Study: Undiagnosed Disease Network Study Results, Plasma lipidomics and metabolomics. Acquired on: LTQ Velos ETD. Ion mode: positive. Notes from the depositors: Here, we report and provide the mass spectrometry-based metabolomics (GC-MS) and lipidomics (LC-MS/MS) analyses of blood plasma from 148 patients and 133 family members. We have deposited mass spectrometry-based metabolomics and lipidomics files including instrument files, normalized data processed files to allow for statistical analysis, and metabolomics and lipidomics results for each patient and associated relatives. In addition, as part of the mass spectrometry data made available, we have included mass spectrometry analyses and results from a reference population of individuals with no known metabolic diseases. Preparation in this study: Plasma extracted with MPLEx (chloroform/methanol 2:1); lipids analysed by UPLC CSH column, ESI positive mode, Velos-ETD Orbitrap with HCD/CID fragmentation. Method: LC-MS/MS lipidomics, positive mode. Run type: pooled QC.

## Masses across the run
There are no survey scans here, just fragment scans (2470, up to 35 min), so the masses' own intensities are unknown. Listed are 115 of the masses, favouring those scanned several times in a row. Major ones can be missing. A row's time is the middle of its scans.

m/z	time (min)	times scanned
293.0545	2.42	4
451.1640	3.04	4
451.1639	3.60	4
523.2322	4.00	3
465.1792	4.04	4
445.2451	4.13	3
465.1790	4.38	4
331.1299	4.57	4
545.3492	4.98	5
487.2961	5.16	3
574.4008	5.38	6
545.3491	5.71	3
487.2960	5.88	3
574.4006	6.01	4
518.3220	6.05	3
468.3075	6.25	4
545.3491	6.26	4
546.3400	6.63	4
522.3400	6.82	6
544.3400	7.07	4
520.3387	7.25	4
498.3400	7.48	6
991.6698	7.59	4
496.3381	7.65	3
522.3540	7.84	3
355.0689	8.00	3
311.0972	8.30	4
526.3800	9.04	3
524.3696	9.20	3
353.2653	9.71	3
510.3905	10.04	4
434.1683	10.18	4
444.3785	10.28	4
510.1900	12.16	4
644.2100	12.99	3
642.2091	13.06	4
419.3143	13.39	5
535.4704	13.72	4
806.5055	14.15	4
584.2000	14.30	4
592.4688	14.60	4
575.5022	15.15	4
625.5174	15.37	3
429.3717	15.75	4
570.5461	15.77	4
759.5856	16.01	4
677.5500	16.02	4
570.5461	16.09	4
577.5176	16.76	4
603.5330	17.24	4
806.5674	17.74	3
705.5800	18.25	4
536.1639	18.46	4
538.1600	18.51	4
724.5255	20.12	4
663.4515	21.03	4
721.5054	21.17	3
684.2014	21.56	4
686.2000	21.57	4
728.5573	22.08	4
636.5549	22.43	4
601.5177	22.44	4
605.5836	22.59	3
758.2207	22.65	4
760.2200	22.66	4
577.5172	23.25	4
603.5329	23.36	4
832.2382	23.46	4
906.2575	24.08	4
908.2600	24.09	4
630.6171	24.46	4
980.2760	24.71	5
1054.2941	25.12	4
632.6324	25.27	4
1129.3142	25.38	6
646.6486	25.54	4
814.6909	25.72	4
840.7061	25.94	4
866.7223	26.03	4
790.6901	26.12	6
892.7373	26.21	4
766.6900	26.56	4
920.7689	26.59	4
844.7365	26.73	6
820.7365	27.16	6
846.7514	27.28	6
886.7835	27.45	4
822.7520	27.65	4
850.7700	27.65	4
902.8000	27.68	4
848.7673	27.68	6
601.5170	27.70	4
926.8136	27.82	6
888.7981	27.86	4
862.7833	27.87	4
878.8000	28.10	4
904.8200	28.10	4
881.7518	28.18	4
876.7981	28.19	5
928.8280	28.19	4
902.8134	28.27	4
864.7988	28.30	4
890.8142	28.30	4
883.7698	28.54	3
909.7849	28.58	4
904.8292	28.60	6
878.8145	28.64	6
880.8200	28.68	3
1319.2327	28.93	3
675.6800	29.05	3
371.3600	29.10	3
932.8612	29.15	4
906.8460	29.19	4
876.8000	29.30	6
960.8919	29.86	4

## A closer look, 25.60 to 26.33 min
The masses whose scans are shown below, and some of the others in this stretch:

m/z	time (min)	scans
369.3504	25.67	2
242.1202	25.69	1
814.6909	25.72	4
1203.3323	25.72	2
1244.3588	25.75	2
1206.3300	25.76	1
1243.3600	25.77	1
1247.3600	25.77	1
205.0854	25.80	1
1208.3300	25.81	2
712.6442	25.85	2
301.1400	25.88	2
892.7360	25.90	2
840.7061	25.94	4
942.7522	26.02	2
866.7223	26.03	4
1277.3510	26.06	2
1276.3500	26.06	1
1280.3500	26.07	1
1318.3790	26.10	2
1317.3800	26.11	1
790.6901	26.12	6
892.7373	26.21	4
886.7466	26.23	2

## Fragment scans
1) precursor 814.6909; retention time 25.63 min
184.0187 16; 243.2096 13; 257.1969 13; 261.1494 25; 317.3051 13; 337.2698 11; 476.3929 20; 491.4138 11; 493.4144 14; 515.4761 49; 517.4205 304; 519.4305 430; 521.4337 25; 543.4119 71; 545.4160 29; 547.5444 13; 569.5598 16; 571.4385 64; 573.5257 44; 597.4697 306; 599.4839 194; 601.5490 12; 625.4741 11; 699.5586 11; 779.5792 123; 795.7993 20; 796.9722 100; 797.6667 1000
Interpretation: Best ion formula, uncertain: C51H92NO6+.

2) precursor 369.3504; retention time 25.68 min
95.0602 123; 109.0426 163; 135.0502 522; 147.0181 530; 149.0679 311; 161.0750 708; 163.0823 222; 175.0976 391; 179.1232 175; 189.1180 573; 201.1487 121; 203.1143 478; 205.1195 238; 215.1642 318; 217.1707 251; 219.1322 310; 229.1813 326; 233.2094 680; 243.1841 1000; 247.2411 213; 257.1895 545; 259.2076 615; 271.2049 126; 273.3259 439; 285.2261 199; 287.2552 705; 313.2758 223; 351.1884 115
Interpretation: Composition C27H45+; not identified further. A better scan would help confirm this. Some main peaks are unassigned, so the spectrum may be mixed.

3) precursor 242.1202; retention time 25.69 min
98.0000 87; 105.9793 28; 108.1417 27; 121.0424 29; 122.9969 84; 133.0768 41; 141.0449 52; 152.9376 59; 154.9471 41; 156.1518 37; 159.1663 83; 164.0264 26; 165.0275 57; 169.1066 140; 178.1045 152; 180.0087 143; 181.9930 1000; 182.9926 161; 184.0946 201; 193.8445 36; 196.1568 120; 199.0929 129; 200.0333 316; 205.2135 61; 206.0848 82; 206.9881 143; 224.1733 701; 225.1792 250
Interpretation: Neutral losses: CH2O2 + H2O to 178.1045. Formula: undetermined. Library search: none.

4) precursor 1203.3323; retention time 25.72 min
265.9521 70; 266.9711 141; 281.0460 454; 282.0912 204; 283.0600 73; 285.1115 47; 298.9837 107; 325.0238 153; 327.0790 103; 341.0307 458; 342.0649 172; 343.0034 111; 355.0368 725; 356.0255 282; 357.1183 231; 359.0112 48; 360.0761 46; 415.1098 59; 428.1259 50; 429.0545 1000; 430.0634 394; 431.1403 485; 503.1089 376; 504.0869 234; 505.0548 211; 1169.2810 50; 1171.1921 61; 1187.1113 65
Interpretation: Reads as siloxane background ion. A better scan would help confirm this.

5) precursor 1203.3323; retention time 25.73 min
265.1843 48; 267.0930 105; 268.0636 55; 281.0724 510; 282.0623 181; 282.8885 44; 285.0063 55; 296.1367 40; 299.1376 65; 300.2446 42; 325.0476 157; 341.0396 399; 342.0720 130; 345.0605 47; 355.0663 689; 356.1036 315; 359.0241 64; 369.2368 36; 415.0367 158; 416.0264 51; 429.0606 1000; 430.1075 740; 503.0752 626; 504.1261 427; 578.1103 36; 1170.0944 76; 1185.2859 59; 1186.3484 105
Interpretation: Reads as siloxane background ion. A better scan would help confirm this.

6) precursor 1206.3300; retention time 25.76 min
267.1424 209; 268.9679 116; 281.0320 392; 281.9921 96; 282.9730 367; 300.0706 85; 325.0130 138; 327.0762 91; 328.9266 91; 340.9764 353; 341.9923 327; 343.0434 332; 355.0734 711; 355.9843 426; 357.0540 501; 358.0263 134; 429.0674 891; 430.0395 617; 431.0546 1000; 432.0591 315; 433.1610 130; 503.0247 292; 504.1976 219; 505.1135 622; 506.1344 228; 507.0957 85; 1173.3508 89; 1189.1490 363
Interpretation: Reads as siloxane background ion. A better scan would help confirm this.

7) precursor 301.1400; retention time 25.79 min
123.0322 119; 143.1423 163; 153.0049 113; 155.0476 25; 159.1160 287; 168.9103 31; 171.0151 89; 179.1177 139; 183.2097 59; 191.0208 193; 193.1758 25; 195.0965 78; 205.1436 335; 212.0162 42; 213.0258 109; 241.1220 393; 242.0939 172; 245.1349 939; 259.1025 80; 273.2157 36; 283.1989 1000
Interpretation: Best ion formula, uncertain: C16H22NaO4+.

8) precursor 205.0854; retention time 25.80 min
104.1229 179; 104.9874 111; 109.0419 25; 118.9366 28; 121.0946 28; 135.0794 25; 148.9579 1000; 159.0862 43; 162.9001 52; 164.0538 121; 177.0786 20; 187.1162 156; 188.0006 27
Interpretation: Composition C12H13O3+; not identified further. A better scan would help confirm this. Some main peaks are unassigned, so the spectrum may be mixed.

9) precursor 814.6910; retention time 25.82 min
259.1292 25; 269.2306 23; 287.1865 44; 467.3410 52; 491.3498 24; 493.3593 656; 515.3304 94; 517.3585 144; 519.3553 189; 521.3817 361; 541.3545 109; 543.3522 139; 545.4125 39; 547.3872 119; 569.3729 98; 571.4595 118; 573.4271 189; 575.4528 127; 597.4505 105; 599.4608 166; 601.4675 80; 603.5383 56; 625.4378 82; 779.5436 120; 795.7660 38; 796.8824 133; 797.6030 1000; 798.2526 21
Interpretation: Best ion formula, uncertain: C51H92NO6+. A better scan would help confirm this. Some main peaks are unassigned, so the spectrum may be mixed.

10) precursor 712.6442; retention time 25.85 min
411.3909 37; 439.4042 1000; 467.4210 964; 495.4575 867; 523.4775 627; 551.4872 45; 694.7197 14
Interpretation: Composition C43H86NO6+; not identified further. A better scan would help confirm this.

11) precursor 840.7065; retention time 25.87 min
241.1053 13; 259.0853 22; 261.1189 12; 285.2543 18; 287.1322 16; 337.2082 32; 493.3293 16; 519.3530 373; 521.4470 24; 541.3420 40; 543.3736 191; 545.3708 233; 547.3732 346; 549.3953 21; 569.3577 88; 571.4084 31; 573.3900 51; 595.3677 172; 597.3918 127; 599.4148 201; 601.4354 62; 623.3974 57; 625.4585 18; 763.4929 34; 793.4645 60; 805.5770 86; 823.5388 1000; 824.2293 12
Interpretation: Best ion formula, uncertain: C53H94NO6+. Some main peaks are unassigned, so the spectrum may be mixed.

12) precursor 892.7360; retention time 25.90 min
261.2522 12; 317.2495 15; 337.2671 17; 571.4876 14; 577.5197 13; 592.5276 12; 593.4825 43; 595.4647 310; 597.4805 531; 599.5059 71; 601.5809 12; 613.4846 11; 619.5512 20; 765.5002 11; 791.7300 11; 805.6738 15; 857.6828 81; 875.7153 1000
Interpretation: Composition C57H98NO6+; not identified further.

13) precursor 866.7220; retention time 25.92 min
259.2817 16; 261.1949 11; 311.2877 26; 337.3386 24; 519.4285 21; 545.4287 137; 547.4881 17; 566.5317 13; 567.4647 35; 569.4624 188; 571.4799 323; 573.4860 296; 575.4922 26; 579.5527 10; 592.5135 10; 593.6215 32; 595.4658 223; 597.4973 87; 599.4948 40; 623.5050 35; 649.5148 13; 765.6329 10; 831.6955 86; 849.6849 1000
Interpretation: Composition C55H96NO6+; not identified further.

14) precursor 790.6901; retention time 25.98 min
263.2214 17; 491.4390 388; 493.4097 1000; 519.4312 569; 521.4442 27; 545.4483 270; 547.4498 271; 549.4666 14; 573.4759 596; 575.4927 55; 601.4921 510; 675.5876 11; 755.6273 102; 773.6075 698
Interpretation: Composition C49H92NO6+; not identified further.

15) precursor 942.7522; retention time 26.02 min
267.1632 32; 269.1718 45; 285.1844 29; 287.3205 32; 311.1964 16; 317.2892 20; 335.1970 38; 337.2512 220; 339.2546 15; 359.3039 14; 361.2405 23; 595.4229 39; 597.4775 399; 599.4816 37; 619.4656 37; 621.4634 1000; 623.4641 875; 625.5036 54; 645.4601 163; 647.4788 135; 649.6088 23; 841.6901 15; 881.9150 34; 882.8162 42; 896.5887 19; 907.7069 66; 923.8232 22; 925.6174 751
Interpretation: Best ion formula, uncertain: C61H100NO6+. Some main peaks are unassigned, so the spectrum may be mixed.

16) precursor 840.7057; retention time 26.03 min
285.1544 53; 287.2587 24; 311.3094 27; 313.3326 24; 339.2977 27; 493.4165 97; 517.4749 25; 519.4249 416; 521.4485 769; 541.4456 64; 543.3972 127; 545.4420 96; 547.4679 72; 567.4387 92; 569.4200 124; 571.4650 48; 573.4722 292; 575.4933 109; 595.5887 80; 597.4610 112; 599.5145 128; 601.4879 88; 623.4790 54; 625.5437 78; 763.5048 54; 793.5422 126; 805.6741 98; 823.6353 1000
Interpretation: Best ion formula, uncertain: C53H94NO6+.

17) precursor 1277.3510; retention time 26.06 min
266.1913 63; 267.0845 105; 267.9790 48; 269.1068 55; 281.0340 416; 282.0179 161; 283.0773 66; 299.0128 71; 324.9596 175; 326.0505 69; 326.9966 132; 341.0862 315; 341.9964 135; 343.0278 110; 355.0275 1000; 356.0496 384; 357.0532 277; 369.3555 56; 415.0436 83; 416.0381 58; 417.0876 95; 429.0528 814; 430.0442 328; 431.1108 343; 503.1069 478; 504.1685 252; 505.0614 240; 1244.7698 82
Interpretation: Reads as siloxane background ion. A better scan would help confirm this.

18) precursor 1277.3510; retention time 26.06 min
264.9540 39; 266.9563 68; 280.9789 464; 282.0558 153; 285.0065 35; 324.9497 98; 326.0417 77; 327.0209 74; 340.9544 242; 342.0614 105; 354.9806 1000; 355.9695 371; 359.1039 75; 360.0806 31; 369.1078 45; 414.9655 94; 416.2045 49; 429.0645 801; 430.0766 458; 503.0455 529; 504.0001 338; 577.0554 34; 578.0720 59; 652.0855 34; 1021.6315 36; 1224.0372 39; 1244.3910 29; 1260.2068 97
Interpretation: Reads as siloxane background ion. A better scan would help confirm this.

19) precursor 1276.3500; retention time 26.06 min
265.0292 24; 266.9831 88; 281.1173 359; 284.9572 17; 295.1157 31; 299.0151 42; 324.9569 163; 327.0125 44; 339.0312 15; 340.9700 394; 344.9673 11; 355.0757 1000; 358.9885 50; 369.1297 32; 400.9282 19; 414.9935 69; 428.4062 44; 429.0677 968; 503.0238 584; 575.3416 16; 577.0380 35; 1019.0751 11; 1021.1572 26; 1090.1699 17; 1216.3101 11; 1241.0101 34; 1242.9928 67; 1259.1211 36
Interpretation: Reads as siloxane background ion. A better scan would help confirm this.

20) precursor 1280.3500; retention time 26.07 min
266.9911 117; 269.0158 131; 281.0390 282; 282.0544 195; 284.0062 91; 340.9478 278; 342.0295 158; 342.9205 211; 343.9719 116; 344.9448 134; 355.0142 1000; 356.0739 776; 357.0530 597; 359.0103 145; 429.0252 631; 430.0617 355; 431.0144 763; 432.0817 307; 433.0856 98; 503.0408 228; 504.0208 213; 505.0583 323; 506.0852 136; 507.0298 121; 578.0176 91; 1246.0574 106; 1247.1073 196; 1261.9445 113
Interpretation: Reads as siloxane background ion. A better scan would help confirm this.

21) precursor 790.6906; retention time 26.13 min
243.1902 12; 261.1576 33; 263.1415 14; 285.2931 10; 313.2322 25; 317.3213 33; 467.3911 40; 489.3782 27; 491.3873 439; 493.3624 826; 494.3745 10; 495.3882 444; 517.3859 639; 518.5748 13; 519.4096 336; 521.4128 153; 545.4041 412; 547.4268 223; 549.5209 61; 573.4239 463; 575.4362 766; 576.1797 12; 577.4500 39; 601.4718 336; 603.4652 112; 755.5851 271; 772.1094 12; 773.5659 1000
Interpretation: Best ion formula, uncertain: C49H92NO6+. Some main peaks are unassigned, so the spectrum may be mixed.

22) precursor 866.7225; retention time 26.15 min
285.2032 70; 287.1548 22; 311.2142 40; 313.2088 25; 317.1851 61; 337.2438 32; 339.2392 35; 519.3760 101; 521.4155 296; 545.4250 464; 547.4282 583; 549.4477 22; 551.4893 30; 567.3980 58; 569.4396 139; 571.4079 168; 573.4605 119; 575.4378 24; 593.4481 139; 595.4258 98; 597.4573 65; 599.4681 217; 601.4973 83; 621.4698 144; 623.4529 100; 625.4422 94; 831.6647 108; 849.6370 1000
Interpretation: Best ion formula, uncertain: C55H96NO6+.

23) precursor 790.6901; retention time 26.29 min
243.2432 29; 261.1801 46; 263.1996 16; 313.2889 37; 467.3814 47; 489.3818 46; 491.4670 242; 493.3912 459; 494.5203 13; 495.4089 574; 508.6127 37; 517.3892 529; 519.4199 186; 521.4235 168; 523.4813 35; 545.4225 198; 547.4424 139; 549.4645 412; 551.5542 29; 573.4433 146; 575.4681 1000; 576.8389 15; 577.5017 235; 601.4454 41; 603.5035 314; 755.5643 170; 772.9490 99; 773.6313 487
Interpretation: Best ion formula, uncertain: C49H92NO6+.

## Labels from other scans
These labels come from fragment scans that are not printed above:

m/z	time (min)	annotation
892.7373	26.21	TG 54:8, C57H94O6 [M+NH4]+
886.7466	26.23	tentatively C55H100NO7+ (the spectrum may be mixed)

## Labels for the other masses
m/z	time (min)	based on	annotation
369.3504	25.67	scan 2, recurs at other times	probably C27H45+ (the spectrum may be mixed) (perhaps background, or a peak's tail)
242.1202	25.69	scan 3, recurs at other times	not assigned (perhaps background, or a peak's tail)
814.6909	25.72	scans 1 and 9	tentatively C51H92NO6+
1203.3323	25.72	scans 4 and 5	probably a siloxane background ion
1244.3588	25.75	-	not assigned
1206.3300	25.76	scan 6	probably a siloxane background ion
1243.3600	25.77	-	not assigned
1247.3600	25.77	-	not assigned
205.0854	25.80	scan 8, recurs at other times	probably C12H13O3+ (the spectrum may be mixed) (perhaps background, or a peak's tail)
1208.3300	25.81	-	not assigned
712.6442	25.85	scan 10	probably C43H86NO6+
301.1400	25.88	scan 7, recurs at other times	tentatively C16H22NaO4+ (perhaps background, or a peak's tail)
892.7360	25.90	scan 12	probably C57H98NO6+
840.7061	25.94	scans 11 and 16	tentatively C53H94NO6+ (the spectrum may be mixed)
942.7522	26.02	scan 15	tentatively C61H100NO6+ (the spectrum may be mixed)
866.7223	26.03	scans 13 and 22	probably C55H96NO6+
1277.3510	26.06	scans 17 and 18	probably a siloxane background ion
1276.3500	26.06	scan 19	probably a siloxane background ion
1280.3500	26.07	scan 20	probably a siloxane background ion
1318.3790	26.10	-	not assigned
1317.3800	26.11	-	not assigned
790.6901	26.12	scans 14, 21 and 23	probably C49H92NO6+